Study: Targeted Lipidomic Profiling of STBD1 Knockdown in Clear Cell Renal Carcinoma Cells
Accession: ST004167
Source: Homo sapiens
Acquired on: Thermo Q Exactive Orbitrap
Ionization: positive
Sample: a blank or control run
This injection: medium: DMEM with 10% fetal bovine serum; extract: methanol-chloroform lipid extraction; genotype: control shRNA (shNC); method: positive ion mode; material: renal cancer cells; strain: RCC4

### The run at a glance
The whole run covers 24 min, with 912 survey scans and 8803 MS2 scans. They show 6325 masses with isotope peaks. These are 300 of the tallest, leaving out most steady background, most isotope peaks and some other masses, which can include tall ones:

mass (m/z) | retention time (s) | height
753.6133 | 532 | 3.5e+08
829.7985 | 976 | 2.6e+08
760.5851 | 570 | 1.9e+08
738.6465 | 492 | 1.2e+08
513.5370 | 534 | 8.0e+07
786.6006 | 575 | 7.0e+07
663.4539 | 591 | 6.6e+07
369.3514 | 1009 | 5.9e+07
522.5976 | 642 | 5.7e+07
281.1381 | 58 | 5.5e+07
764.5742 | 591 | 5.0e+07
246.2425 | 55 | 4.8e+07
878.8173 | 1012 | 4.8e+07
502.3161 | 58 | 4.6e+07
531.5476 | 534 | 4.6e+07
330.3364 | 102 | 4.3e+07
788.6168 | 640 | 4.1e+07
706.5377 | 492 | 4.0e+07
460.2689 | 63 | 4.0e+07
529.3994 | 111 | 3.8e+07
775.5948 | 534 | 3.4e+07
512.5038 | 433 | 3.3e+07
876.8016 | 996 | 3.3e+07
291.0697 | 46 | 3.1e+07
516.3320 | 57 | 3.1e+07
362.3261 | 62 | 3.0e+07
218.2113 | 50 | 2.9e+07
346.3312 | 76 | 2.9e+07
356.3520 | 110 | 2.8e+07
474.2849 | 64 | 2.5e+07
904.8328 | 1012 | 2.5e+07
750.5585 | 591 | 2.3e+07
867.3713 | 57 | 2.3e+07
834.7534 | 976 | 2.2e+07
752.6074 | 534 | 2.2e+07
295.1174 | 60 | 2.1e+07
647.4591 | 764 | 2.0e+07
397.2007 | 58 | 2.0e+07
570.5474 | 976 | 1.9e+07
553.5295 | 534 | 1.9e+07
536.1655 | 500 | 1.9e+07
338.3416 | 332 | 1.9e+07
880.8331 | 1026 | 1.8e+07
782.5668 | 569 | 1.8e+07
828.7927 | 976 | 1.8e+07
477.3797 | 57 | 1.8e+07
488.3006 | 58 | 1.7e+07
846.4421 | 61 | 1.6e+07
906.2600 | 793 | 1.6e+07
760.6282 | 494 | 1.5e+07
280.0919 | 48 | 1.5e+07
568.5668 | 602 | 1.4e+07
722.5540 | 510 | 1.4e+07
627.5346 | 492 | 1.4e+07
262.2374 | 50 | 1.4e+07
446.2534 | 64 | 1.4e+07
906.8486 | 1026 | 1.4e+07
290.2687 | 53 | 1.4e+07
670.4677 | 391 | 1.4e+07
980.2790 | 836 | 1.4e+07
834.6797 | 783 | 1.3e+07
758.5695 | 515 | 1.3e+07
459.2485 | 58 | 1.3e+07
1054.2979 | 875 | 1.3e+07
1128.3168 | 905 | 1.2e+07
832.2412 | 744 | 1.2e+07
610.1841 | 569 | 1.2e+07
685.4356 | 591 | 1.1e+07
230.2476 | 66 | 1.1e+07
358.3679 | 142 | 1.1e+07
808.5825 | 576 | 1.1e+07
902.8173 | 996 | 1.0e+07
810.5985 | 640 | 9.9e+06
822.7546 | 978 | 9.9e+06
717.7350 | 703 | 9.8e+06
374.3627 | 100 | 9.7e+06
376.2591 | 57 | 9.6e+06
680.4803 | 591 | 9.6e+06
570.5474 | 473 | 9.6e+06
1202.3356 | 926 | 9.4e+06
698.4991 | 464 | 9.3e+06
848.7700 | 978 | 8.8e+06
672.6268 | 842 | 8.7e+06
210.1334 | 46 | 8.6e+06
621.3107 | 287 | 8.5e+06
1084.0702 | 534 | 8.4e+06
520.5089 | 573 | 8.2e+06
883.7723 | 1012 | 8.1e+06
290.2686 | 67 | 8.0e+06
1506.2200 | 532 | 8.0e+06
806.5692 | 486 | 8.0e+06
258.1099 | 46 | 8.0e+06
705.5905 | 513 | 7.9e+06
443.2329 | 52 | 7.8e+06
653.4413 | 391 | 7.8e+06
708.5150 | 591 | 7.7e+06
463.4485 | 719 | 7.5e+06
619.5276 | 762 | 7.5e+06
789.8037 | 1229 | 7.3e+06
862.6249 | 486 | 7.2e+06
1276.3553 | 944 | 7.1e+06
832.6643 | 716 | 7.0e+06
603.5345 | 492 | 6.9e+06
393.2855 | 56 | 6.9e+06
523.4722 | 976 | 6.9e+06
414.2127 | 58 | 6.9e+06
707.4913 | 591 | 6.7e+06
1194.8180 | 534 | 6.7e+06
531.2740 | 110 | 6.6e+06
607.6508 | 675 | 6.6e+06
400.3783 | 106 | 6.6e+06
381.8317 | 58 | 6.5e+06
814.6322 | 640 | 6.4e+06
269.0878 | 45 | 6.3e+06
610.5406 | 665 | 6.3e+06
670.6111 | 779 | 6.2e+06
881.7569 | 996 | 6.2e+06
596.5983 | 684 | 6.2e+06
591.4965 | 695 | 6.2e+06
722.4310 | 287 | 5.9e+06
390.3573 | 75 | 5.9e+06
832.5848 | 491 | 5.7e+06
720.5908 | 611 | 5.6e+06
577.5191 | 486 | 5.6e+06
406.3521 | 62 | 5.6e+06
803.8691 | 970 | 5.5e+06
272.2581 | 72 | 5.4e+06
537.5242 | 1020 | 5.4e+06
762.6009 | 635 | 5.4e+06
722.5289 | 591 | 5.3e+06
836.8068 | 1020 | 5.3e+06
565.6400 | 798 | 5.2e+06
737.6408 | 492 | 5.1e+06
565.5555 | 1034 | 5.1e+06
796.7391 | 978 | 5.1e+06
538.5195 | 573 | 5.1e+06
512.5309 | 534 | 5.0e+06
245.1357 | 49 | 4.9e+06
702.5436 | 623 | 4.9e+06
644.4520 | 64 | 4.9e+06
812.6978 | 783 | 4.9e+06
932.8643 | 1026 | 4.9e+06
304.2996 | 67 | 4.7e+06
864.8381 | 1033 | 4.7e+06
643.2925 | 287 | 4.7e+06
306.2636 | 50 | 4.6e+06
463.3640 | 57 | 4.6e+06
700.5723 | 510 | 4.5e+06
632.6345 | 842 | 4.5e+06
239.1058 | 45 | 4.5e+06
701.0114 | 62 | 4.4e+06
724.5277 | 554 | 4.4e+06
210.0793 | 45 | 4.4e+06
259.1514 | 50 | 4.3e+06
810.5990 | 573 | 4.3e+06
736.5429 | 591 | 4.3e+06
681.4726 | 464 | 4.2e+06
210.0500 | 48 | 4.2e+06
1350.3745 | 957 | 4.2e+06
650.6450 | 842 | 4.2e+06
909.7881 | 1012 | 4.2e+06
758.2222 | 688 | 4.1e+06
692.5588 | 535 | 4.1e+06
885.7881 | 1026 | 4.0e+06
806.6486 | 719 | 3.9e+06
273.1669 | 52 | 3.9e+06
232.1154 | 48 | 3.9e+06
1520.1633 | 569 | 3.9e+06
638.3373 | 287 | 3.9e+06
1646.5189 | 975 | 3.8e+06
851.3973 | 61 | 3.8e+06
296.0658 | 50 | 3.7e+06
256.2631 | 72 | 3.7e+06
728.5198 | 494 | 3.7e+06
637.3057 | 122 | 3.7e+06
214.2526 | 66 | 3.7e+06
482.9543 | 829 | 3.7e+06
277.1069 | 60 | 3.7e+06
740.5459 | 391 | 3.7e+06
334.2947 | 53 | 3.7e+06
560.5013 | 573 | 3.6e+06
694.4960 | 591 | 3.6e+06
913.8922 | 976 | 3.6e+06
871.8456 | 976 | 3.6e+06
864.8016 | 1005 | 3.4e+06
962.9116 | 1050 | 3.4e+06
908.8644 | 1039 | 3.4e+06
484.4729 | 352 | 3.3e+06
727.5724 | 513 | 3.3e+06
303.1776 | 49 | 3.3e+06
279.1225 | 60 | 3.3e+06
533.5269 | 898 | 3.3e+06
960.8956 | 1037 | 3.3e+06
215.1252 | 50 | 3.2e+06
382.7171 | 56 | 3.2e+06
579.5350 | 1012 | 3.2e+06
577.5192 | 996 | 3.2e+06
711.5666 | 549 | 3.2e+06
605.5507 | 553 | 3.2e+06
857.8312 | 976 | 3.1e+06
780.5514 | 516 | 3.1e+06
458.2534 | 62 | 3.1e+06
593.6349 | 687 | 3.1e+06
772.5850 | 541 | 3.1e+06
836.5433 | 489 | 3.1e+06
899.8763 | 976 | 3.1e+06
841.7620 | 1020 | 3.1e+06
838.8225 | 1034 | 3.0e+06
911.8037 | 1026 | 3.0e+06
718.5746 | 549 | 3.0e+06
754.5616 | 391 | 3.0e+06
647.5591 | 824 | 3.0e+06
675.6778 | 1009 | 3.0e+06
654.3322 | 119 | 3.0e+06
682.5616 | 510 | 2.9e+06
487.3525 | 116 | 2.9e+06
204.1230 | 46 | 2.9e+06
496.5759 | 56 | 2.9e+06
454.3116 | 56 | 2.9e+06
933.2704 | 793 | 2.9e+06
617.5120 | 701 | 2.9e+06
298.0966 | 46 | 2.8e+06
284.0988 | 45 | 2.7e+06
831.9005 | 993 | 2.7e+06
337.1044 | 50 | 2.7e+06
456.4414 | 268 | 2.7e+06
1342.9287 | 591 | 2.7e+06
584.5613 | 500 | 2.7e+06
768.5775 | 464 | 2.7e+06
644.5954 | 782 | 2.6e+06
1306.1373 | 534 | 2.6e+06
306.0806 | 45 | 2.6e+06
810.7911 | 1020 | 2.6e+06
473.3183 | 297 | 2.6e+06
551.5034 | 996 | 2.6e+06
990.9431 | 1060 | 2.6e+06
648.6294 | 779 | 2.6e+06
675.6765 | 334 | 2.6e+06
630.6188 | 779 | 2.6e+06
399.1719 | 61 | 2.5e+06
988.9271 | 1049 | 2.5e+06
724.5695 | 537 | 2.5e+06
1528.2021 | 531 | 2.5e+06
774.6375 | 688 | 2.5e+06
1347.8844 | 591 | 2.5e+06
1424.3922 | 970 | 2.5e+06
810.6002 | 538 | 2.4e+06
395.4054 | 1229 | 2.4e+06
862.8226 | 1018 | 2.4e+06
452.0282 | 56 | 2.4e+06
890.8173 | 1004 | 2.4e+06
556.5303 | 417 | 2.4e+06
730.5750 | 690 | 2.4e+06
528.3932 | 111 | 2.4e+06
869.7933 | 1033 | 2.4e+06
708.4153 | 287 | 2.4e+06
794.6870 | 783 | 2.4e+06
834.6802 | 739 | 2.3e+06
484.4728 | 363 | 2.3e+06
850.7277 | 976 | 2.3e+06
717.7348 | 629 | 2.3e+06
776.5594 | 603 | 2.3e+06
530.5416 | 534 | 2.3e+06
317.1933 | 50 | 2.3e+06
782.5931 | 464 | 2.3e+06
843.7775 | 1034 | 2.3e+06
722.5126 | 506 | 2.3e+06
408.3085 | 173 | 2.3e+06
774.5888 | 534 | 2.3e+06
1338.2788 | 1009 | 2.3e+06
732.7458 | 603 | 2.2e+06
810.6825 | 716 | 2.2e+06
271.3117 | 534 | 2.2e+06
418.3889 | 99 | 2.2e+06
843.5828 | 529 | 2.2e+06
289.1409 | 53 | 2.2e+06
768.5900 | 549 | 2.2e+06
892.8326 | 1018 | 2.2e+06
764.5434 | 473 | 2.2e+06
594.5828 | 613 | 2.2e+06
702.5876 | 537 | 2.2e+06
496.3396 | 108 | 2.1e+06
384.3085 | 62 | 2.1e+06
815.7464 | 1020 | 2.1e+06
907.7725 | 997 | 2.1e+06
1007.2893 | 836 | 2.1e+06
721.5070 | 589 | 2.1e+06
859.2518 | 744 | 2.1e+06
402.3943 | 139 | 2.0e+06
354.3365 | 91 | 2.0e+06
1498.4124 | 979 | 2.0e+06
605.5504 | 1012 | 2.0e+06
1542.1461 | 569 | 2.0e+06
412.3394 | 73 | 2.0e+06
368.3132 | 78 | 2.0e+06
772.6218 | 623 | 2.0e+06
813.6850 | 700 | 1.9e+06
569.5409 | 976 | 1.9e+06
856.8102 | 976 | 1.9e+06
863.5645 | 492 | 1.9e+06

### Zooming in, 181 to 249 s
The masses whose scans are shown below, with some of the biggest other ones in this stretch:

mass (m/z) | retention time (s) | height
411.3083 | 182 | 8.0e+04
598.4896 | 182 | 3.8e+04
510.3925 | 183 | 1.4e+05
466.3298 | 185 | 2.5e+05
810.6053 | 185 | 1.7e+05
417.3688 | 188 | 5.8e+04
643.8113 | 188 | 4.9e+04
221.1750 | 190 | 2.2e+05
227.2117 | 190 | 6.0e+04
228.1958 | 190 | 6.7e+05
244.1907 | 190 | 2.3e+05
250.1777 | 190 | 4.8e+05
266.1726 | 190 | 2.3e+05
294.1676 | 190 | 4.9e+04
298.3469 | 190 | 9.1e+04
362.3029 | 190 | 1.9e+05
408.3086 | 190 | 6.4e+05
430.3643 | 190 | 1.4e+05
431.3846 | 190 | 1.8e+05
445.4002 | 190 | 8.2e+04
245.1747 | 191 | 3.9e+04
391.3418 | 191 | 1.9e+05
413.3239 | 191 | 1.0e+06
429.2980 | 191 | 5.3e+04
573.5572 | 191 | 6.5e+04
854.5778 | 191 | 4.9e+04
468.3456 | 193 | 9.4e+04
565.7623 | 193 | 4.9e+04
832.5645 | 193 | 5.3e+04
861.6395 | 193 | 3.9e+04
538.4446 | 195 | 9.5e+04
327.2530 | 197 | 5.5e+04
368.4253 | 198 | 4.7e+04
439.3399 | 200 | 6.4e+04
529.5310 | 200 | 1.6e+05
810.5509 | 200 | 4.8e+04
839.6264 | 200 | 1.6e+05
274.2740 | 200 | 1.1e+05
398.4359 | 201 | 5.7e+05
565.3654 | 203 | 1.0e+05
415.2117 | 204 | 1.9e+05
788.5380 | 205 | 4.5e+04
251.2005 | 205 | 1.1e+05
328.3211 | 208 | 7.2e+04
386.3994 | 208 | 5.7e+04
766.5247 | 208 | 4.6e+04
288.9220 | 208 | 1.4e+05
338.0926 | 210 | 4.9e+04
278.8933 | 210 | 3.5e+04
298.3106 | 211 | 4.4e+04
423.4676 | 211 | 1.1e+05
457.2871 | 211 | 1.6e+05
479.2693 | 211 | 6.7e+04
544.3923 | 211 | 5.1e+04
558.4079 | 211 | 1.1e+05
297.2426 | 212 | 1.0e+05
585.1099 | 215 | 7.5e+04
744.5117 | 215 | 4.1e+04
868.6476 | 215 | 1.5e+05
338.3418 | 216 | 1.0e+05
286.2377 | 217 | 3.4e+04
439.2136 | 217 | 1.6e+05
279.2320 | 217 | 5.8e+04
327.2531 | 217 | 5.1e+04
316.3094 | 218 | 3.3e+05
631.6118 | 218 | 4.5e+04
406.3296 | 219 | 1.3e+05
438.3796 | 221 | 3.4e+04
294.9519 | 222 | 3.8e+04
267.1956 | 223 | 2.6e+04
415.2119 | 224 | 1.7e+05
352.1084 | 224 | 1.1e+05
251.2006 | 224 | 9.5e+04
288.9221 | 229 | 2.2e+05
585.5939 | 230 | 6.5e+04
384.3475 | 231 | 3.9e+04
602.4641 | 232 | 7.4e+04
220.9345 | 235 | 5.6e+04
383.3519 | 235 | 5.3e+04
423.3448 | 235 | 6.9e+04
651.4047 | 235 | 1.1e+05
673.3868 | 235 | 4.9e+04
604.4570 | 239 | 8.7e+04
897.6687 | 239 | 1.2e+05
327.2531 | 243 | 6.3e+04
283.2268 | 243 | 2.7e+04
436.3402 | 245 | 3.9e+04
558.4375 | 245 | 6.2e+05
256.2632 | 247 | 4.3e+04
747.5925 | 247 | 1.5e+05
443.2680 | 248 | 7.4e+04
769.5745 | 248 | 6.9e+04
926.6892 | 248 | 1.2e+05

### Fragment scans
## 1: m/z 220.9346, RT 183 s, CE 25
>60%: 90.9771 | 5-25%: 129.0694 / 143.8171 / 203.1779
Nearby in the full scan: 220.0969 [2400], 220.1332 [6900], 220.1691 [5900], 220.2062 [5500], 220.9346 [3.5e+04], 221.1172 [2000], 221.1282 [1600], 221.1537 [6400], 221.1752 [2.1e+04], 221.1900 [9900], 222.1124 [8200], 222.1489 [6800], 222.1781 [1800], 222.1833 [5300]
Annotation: Reads as inorganic or metal-containing ion. The spectrum may be mixed.

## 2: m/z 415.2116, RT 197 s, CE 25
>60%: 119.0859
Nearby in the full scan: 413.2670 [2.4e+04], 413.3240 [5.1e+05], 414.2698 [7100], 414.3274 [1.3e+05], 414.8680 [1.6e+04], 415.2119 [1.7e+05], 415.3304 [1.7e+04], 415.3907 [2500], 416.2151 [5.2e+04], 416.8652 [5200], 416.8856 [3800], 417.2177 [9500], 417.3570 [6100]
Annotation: The ion is C24H31O6+.
Peak assignments: 119.0859 C9H11+

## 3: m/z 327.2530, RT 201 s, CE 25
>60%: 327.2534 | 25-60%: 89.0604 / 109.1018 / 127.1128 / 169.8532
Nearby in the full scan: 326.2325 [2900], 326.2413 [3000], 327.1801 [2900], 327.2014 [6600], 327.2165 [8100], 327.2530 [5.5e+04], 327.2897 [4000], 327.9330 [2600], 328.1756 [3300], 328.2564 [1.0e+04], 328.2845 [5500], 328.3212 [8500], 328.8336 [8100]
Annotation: The ion is C19H35O4+.
Peak assignments: 109.1018 C8H13+; 127.1128 C8H15O+; 327.2534 C19H35O4+ (precursor)

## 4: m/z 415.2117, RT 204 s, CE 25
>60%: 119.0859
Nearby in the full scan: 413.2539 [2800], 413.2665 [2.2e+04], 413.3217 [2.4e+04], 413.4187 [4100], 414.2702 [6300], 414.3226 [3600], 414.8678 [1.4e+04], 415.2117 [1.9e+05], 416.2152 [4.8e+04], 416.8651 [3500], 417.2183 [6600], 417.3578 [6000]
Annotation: The ion is C24H31O6+.
Peak assignments: 119.0859 C9H11+
Chance of each structure for C24H32O7 [M+H-H2O]+: Schizandrin, COc1cc2c(c(OC)c1OC)-c1c(cc(OC)c(OC)c1OC)CC(C)(O)C(C)C2 (0.27); none of these (0.73)

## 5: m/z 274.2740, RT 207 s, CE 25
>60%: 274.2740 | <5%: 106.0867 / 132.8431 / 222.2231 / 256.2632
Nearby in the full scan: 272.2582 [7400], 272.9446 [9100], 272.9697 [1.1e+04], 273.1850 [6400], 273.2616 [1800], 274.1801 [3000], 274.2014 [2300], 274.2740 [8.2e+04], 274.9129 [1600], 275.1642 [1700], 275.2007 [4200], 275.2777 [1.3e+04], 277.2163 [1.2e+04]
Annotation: The ion is C16H36NO2+.
Peak assignments: 106.0867 C4H12NO2+; 222.2231 C15H28N+; 274.2740 C16H36NO2+ (precursor)

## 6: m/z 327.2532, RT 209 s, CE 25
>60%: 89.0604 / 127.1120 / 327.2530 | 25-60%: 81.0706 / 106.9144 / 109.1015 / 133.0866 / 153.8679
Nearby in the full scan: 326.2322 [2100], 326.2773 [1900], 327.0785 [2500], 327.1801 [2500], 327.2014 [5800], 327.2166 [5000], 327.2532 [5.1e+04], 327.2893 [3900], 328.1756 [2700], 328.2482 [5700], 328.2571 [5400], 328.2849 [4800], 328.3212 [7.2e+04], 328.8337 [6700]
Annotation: The ion is C19H35O4+.
Peak assignments: 81.0706 C6H9+; 109.1015 C8H13+; 127.1120 C8H15O+; 327.2530 C19H35O4+ (precursor)

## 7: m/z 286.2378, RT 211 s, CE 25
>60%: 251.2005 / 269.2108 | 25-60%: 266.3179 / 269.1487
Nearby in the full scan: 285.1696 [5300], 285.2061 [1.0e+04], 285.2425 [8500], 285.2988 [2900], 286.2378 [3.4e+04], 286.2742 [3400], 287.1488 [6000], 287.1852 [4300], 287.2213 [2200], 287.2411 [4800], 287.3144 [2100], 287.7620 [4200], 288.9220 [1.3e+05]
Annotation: The ion is C16H32NO3+. A better scan would help confirm this.

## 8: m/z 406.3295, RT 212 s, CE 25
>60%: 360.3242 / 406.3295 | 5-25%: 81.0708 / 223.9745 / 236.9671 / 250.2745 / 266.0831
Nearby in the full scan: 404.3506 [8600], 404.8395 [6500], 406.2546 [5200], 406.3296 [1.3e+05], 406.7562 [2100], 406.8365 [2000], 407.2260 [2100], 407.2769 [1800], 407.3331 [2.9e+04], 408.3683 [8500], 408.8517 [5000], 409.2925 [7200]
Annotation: Best ion formula, uncertain: C23H45NNaO3+.

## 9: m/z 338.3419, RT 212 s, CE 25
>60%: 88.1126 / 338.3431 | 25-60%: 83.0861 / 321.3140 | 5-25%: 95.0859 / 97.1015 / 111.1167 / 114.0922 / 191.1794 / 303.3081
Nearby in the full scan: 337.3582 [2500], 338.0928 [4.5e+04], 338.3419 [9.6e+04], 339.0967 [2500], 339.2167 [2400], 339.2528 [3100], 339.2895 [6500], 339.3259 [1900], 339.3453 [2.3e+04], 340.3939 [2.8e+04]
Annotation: Likely the lipid FA 22:1 amide (C22H43NO, [M+H]+).
Peak assignments: 83.0861 C6H11+; 88.1126 C5H14N+; 95.0859 C7H11+; 97.1015 C7H13+; 111.1167 C8H15+; 114.0922 C6H12NO+; 338.3431 C22H44NO+ (precursor)

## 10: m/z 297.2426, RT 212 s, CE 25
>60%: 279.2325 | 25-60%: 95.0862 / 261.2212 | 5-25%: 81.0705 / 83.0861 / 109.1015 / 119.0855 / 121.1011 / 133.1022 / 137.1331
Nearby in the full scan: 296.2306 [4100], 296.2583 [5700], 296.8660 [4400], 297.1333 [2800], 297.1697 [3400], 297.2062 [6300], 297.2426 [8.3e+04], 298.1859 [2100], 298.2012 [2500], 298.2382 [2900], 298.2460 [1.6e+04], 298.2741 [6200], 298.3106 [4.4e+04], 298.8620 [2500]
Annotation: The ion is C18H33O3+.
Peak assignments: 81.0705 C6H9+; 83.0861 C6H11+; 95.0862 C7H11+; 109.1015 C8H13+; 119.0855 C9H11+; 121.1011 C9H13+; 133.1022 C10H13+; 137.1331 C10H17+; 279.2325 C18H31O2+

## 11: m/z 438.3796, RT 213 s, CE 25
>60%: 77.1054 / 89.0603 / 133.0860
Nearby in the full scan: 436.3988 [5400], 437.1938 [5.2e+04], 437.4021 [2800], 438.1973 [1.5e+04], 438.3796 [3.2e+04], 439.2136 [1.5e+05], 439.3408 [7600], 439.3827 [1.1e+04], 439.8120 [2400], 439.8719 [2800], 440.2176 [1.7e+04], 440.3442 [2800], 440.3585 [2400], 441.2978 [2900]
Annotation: C23H52NO6+; most likely C23H48O6 as [M+NH4]+. No structure assigned. A better scan would help confirm this.
Chance of each structure for C23H48O6 [M+NH4]+: 2-[2-[2-[2-(2-tridecoxyethoxy)ethoxy]ethoxy]ethoxy]ethanol, CCCCCCCCCCCCCOCCOCCOCCOCCOCCO (0.17); CCCCCCCCCCCC(C)OCCOCCOCCOCCOCCO (in silico) (0.04); none of these (0.79)

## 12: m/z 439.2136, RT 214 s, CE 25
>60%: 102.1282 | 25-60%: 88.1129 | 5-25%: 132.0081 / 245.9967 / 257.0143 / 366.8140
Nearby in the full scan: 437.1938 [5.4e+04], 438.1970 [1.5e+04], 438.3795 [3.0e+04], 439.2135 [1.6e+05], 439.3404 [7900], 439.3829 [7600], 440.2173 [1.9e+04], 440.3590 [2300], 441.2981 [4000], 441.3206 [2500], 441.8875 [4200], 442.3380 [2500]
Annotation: Low-mass fragments fit 102.1282 C6H16N+, 88.1129 C5H14N+. No formula scored well. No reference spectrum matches.

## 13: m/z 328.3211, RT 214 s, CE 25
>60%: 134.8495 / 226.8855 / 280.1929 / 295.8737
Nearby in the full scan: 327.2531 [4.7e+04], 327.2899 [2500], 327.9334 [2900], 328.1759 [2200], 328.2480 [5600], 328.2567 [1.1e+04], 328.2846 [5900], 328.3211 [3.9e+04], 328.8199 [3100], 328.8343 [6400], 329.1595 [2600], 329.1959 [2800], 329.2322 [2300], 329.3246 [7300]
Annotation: The ion is C20H42NO2+. Much of the strong signal is not assigned to this ion.

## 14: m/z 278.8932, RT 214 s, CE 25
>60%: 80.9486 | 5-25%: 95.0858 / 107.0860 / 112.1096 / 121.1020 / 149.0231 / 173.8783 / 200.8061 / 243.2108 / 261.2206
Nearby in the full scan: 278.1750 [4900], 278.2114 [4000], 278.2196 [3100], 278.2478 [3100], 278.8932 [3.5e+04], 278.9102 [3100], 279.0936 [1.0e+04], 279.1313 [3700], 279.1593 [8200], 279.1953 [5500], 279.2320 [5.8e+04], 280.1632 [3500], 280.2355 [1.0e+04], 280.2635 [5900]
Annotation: No formula scored well. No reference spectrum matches. The spectrum may be mixed.

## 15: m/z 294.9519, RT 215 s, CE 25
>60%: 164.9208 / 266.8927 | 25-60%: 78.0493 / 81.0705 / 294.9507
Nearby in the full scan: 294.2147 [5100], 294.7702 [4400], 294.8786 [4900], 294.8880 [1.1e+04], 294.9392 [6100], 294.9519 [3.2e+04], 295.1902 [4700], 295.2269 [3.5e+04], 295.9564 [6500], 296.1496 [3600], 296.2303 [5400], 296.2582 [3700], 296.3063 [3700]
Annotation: Reads as inorganic or metal-containing ion. A better scan would help confirm this. The spectrum may be mixed.

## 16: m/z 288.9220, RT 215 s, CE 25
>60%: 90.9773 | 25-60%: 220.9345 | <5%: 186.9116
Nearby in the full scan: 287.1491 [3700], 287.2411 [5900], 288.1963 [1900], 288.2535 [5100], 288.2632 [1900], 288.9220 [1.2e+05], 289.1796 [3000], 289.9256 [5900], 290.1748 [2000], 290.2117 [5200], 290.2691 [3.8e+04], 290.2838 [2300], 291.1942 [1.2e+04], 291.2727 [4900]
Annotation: Reads as inorganic or metal-containing ion.

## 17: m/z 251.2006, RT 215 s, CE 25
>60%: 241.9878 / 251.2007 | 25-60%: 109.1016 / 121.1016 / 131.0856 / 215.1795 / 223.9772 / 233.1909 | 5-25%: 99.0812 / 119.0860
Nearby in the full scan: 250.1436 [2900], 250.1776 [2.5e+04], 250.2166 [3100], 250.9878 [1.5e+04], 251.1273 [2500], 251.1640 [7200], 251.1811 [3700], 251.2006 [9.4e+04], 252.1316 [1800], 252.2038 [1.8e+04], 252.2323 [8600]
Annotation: The ion is C16H27O2+.
Peak assignments: 99.0812 C6H11O+; 109.1016 C8H13+; 119.0860 C9H11+; 121.1016 C9H13+; 131.0856 C10H11+; 215.1795 C16H23+; 233.1909 C16H25O+; 251.2007 C16H27O2+ (precursor)

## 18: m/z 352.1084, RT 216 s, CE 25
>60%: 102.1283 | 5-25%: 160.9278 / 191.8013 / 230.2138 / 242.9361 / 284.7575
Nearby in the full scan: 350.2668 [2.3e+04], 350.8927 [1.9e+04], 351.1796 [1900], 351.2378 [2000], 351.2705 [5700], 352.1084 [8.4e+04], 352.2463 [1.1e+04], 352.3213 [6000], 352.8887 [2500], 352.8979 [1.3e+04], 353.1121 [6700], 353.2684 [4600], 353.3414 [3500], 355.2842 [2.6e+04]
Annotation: Low-mass fragments fit 102.1283 C6H16N+. Formula candidates: C9H22NO13+ 0.41. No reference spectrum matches.

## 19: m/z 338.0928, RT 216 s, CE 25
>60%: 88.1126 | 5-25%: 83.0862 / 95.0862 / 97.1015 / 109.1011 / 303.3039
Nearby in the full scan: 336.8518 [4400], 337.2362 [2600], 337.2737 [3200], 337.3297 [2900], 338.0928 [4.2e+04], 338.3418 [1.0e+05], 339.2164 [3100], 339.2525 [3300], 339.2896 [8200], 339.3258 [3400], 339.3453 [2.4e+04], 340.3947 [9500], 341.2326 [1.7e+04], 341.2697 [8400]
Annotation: Low-mass fragments fit 97.1015 C7H13+, 95.0862 C7H11+, 88.1126 C5H14N+, 83.0862 C6H11+. No formula scored well. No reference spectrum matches. The spectrum may be mixed.

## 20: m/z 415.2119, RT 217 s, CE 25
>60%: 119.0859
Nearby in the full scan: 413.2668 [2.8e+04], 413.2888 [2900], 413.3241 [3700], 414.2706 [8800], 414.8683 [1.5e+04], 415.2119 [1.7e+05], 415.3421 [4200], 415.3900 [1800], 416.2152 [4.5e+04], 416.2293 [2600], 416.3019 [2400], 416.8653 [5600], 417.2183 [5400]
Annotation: Best ion formula, uncertain: C24H31O6+.
Peak assignments: 119.0859 C9H11+
Chance of each structure for C24H30O6 [M+H]+: Dimethyldibenzylidene sorbitol, Cc1ccc(C2OC3COC(c4ccc(C)c(C)c4)OC3C(C(O)CO)O2)cc1C (0.07); CCc1ccc(C2OC3COC(c4ccc(CC)cc4)OC3C(C(O)CO)O2)cc1 (0.04); none of these (0.89)

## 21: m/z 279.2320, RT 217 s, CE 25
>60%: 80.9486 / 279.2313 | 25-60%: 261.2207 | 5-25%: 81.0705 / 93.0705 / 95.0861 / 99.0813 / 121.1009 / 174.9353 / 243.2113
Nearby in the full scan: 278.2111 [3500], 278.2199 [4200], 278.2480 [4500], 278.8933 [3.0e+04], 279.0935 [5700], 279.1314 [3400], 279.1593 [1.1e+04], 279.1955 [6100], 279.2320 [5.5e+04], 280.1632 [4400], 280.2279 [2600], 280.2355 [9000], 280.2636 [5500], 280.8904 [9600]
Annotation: Low-mass fragments fit 99.0813 C6H11O+, 95.0861 C7H11+, 93.0705 C7H9+, 81.0705 C6H9+. No formula scored well. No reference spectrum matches. The spectrum may be mixed.

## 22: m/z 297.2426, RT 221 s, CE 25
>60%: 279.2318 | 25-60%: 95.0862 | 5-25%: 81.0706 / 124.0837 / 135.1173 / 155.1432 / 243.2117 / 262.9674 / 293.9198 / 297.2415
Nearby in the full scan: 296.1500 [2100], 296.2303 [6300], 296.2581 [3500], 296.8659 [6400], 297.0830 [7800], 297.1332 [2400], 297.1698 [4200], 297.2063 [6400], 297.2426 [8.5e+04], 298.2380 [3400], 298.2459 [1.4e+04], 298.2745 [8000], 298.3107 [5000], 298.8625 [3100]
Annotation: The ion is C18H33O3+.

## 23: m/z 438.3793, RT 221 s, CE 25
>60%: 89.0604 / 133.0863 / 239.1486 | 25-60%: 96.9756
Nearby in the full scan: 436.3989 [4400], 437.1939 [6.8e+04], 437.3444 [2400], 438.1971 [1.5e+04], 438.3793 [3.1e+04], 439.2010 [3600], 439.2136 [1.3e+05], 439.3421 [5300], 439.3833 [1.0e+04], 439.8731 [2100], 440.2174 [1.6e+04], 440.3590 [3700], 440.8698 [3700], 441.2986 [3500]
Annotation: Best ion formula, uncertain: C23H52NO6+.
Chance of each structure for C23H48O6 [M+NH4]+: 2-[2-[2-[2-(2-tridecoxyethoxy)ethoxy]ethoxy]ethoxy]ethanol, CCCCCCCCCCCCCOCCOCCOCCOCCOCCO (0.24); none of these (0.76)

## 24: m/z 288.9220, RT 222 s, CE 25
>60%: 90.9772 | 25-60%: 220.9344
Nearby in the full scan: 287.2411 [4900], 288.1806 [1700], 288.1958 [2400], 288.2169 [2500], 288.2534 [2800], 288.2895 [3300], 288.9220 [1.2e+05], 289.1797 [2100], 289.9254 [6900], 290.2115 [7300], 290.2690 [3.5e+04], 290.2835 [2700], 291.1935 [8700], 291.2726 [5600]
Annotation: Reads as inorganic or metal-containing ion.

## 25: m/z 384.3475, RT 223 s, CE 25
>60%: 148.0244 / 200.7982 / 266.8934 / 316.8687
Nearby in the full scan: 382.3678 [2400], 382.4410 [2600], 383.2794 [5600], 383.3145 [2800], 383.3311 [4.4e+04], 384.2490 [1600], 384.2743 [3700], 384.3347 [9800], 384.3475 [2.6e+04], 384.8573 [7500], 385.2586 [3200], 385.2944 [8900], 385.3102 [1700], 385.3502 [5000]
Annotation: Best ion formula, uncertain: C23H46NO3+. Much of the strong signal is not assigned to this ion.

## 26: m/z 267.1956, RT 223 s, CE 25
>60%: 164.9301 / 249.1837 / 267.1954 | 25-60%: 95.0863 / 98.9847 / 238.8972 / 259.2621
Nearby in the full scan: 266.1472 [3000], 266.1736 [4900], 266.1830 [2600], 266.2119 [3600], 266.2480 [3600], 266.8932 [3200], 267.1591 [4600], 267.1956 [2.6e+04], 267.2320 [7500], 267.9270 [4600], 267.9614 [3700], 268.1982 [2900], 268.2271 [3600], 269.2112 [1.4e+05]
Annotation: Best ion formula, uncertain: C16H27O3+. A better scan would help confirm this.

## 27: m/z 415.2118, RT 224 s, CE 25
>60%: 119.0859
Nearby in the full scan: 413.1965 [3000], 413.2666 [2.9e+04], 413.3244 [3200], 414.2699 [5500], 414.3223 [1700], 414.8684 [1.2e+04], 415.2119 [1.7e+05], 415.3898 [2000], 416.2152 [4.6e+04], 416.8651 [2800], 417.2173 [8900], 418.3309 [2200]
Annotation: Best ion formula, uncertain: C24H31O6+.
Peak assignments: 119.0859 C9H11+
Chance of each structure for C24H30O6 [M+H]+: Dimethyldibenzylidene sorbitol, Cc1ccc(C2OC3COC(c4ccc(C)c(C)c4)OC3C(C(O)CO)O2)cc1C (0.28); CCc1ccc(C2OC3COC(c4ccc(CC)cc4)OC3C(C(O)CO)O2)cc1 (0.05); none of these (0.67)

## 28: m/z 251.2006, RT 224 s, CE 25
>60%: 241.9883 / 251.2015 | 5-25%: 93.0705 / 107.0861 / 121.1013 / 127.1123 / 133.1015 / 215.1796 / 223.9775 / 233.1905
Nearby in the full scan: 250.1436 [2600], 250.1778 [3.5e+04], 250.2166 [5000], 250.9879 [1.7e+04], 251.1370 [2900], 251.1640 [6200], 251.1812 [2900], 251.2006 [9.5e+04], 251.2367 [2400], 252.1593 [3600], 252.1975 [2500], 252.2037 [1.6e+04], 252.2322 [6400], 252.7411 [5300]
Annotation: The ion is C16H27O2+.
Peak assignments: 93.0705 C7H9+; 107.0861 C8H11+; 121.1013 C9H13+; 127.1123 C8H15O+; 133.1015 C10H13+; 215.1796 C16H23+; 233.1905 C16H25O+; 251.2015 C16H27O2+ (precursor)

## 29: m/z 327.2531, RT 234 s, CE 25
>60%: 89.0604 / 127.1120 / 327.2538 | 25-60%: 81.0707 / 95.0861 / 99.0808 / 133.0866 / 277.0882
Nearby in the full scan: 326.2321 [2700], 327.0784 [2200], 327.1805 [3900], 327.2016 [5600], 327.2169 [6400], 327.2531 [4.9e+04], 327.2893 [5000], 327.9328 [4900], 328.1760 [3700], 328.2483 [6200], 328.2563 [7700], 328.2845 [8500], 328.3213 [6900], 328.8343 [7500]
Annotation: The ion is C19H35O4+.
Peak assignments: 81.0707 C6H9+; 95.0861 C7H11+; 99.0808 C6H11O+; 127.1120 C8H15O+; 327.2538 C19H35O4+ (precursor)

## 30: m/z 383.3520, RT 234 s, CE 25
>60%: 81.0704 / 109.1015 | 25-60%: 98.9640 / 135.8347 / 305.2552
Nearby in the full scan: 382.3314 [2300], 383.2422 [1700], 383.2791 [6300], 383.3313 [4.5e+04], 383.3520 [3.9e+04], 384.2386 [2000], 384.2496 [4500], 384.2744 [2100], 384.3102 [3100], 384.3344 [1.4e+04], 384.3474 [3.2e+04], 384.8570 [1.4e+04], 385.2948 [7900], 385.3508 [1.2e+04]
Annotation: The ion is C24H47O3+.
Peak assignments: 81.0704 C6H9+; 109.1015 C8H13+
Chance of each structure for C24H46O3 [M+H]+: 4-(oxolan-2-yl)butan-2-yl hexadecanoate, CCCCCCCCCCCCCCCC(=O)OC(C)CCC1CCCO1 (0.09); CCC=CCC(O)CCOC(=O)CCCCCCCCCCCCCCC (in silico) (0.06); [(6S)-6-hydroxy-3-methylhenicos-3-enyl] acetate, CCCCCCCCCCCCCCCC(O)CC=C(C)CCOC(C)=O (0.04); CCCCCCCCCCCCCCCC(=O)OC(C)C1CCC(O)CC1 (in silico) (0.03); none of these (0.78)

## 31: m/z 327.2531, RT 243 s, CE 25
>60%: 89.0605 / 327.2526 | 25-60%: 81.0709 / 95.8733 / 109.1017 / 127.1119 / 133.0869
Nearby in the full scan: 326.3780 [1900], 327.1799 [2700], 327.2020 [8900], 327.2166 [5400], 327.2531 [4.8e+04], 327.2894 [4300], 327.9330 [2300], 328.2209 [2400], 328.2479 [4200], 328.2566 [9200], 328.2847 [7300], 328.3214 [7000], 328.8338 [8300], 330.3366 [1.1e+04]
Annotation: The ion is C19H35O4+.
Peak assignments: 81.0709 C6H9+; 109.1017 C8H13+; 127.1119 C8H15O+; 327.2526 C19H35O4+ (precursor)

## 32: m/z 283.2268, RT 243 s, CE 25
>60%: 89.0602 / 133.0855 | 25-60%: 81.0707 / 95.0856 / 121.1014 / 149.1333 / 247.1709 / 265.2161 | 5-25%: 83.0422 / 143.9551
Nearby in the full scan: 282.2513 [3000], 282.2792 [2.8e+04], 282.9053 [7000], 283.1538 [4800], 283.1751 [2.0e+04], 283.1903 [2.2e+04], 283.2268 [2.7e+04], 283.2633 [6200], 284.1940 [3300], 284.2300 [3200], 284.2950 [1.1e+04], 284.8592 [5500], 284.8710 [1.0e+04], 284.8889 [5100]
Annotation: C17H31O3+; most likely C17H30O3 as [M+H]+. No structure assigned. The spectrum may be mixed.
Peak assignments: 81.0707 C6H9+; 95.0856 C7H11+; 121.1014 C9H13+; 149.1333 C11H17+

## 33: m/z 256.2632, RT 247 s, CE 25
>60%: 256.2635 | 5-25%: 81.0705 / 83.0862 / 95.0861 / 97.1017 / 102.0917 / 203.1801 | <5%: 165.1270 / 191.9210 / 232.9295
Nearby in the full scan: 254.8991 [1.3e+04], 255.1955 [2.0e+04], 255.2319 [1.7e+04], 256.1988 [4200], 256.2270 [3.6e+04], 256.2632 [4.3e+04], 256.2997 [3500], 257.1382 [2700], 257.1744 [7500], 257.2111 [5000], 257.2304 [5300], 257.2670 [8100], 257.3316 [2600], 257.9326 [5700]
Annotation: The ion is C16H34NO+.
Peak assignments: 81.0705 C6H9+; 83.0862 C6H11+; 95.0861 C7H11+; 97.1017 C7H13+; 102.0917 C5H12NO+; 256.2635 C16H34NO+ (precursor)
Chance of each structure for C16H33NO [M+H]+: Palmitamide, CCCCCCCCCCCCCCCC(N)=O (0.18); none of these (0.82)

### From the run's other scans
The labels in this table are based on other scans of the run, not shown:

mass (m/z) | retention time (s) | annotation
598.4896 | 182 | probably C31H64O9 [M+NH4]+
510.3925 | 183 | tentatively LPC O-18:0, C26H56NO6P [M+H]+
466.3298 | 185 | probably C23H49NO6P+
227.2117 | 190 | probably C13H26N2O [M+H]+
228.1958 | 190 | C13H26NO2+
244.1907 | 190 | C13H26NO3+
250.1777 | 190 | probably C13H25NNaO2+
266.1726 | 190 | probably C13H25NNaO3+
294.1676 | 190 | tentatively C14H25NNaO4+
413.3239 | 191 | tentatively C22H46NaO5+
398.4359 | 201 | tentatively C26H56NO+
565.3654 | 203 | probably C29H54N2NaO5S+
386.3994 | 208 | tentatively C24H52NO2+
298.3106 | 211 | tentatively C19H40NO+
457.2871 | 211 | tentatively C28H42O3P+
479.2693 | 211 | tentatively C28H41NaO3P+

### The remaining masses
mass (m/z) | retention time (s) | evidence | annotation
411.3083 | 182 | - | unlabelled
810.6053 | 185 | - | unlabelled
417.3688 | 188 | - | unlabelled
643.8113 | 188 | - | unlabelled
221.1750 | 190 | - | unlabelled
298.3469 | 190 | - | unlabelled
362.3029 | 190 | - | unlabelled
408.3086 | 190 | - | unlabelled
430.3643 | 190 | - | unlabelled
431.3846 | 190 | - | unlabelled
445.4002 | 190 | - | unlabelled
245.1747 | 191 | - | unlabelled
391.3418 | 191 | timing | probably [M+H]+ of the molecule that gives 413.3239 (tentatively C22H46O5)
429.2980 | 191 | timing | probably [M+K]+ of the molecule that gives 413.3239 (tentatively C22H46O5)
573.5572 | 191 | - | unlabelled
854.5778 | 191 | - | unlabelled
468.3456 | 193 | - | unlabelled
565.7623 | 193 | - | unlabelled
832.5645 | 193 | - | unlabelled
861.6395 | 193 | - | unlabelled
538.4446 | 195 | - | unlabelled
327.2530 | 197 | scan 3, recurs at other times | C19H35O4+ (perhaps background, or a peak's tail)
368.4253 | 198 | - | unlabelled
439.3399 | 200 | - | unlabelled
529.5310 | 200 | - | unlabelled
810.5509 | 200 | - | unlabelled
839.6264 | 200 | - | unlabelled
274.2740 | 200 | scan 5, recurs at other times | C16H36NO2+ (perhaps background, or a peak's tail)
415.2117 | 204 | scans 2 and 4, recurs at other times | C24H31O6+ (perhaps background, or a peak's tail)
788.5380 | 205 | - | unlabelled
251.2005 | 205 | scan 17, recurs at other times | C16H27O2+ (perhaps background, or a peak's tail)
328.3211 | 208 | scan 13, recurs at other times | probably C20H42NO2+ (the spectrum may be mixed) (perhaps background, or a peak's tail)
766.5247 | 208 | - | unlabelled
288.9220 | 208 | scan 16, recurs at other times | probably an inorganic or metal-containing ion (perhaps background, or a peak's tail)
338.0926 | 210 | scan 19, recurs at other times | unlabelled (perhaps background, or a peak's tail)
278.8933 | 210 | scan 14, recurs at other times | unlabelled (perhaps background, or a peak's tail)
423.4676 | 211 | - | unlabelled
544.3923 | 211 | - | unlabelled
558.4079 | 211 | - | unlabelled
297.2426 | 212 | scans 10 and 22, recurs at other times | C18H33O3+ (perhaps background, or a peak's tail)
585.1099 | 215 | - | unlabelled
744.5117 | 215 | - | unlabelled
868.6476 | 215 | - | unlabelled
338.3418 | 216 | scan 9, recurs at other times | likely FA 22:1 amide, C22H43NO [M+H]+, usually a lab contaminant (perhaps background, or a peak's tail)
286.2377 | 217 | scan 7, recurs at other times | probably C16H32NO3+ (perhaps background, or a peak's tail)
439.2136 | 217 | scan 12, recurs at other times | unlabelled (perhaps background, or a peak's tail)
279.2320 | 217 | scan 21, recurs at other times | unlabelled (perhaps background, or a peak's tail)
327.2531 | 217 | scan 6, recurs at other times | C19H35O4+ (perhaps background, or a peak's tail)
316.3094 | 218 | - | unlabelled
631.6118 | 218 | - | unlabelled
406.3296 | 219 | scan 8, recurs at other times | tentatively C23H45NNaO3+ (perhaps background, or a peak's tail)
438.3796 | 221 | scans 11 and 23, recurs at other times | probably C23H48O6 [M+NH4]+ (perhaps background, or a peak's tail)
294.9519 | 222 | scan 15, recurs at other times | probably an inorganic or metal-containing ion (perhaps background, or a peak's tail)
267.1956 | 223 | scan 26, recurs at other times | tentatively C16H27O3+ (perhaps background, or a peak's tail)
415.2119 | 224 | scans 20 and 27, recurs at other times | tentatively C24H31O6+ (perhaps background, or a peak's tail)
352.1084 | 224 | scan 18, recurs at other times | unlabelled (perhaps background, or a peak's tail)
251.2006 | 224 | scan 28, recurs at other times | C16H27O2+ (perhaps background, or a peak's tail)
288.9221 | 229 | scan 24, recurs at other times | probably an inorganic or metal-containing ion (perhaps background, or a peak's tail)
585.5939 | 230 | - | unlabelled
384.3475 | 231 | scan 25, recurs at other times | tentatively C23H46NO3+ (the spectrum may be mixed) (perhaps background, or a peak's tail)
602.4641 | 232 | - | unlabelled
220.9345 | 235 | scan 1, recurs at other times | probably an inorganic or metal-containing ion (perhaps background, or a peak's tail)
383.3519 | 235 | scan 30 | C24H47O3+
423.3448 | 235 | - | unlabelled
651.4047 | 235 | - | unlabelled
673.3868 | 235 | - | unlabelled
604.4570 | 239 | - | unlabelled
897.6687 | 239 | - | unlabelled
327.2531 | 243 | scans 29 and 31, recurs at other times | C19H35O4+ (perhaps background, or a peak's tail)
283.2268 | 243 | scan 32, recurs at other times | probably C17H30O3 [M+H]+ (the spectrum may be mixed) (perhaps background, or a peak's tail)
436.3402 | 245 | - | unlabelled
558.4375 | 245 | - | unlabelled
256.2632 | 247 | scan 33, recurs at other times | C16H34NO+ (perhaps background, or a peak's tail)
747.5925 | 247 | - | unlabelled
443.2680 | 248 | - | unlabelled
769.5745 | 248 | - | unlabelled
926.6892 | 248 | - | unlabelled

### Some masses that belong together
- At 191 s, 3 masses probably come from one molecule, C22H46O5: 413.3239 [M+Na]+, 391.3418 [M+H]+ and 429.2980 [M+K]+.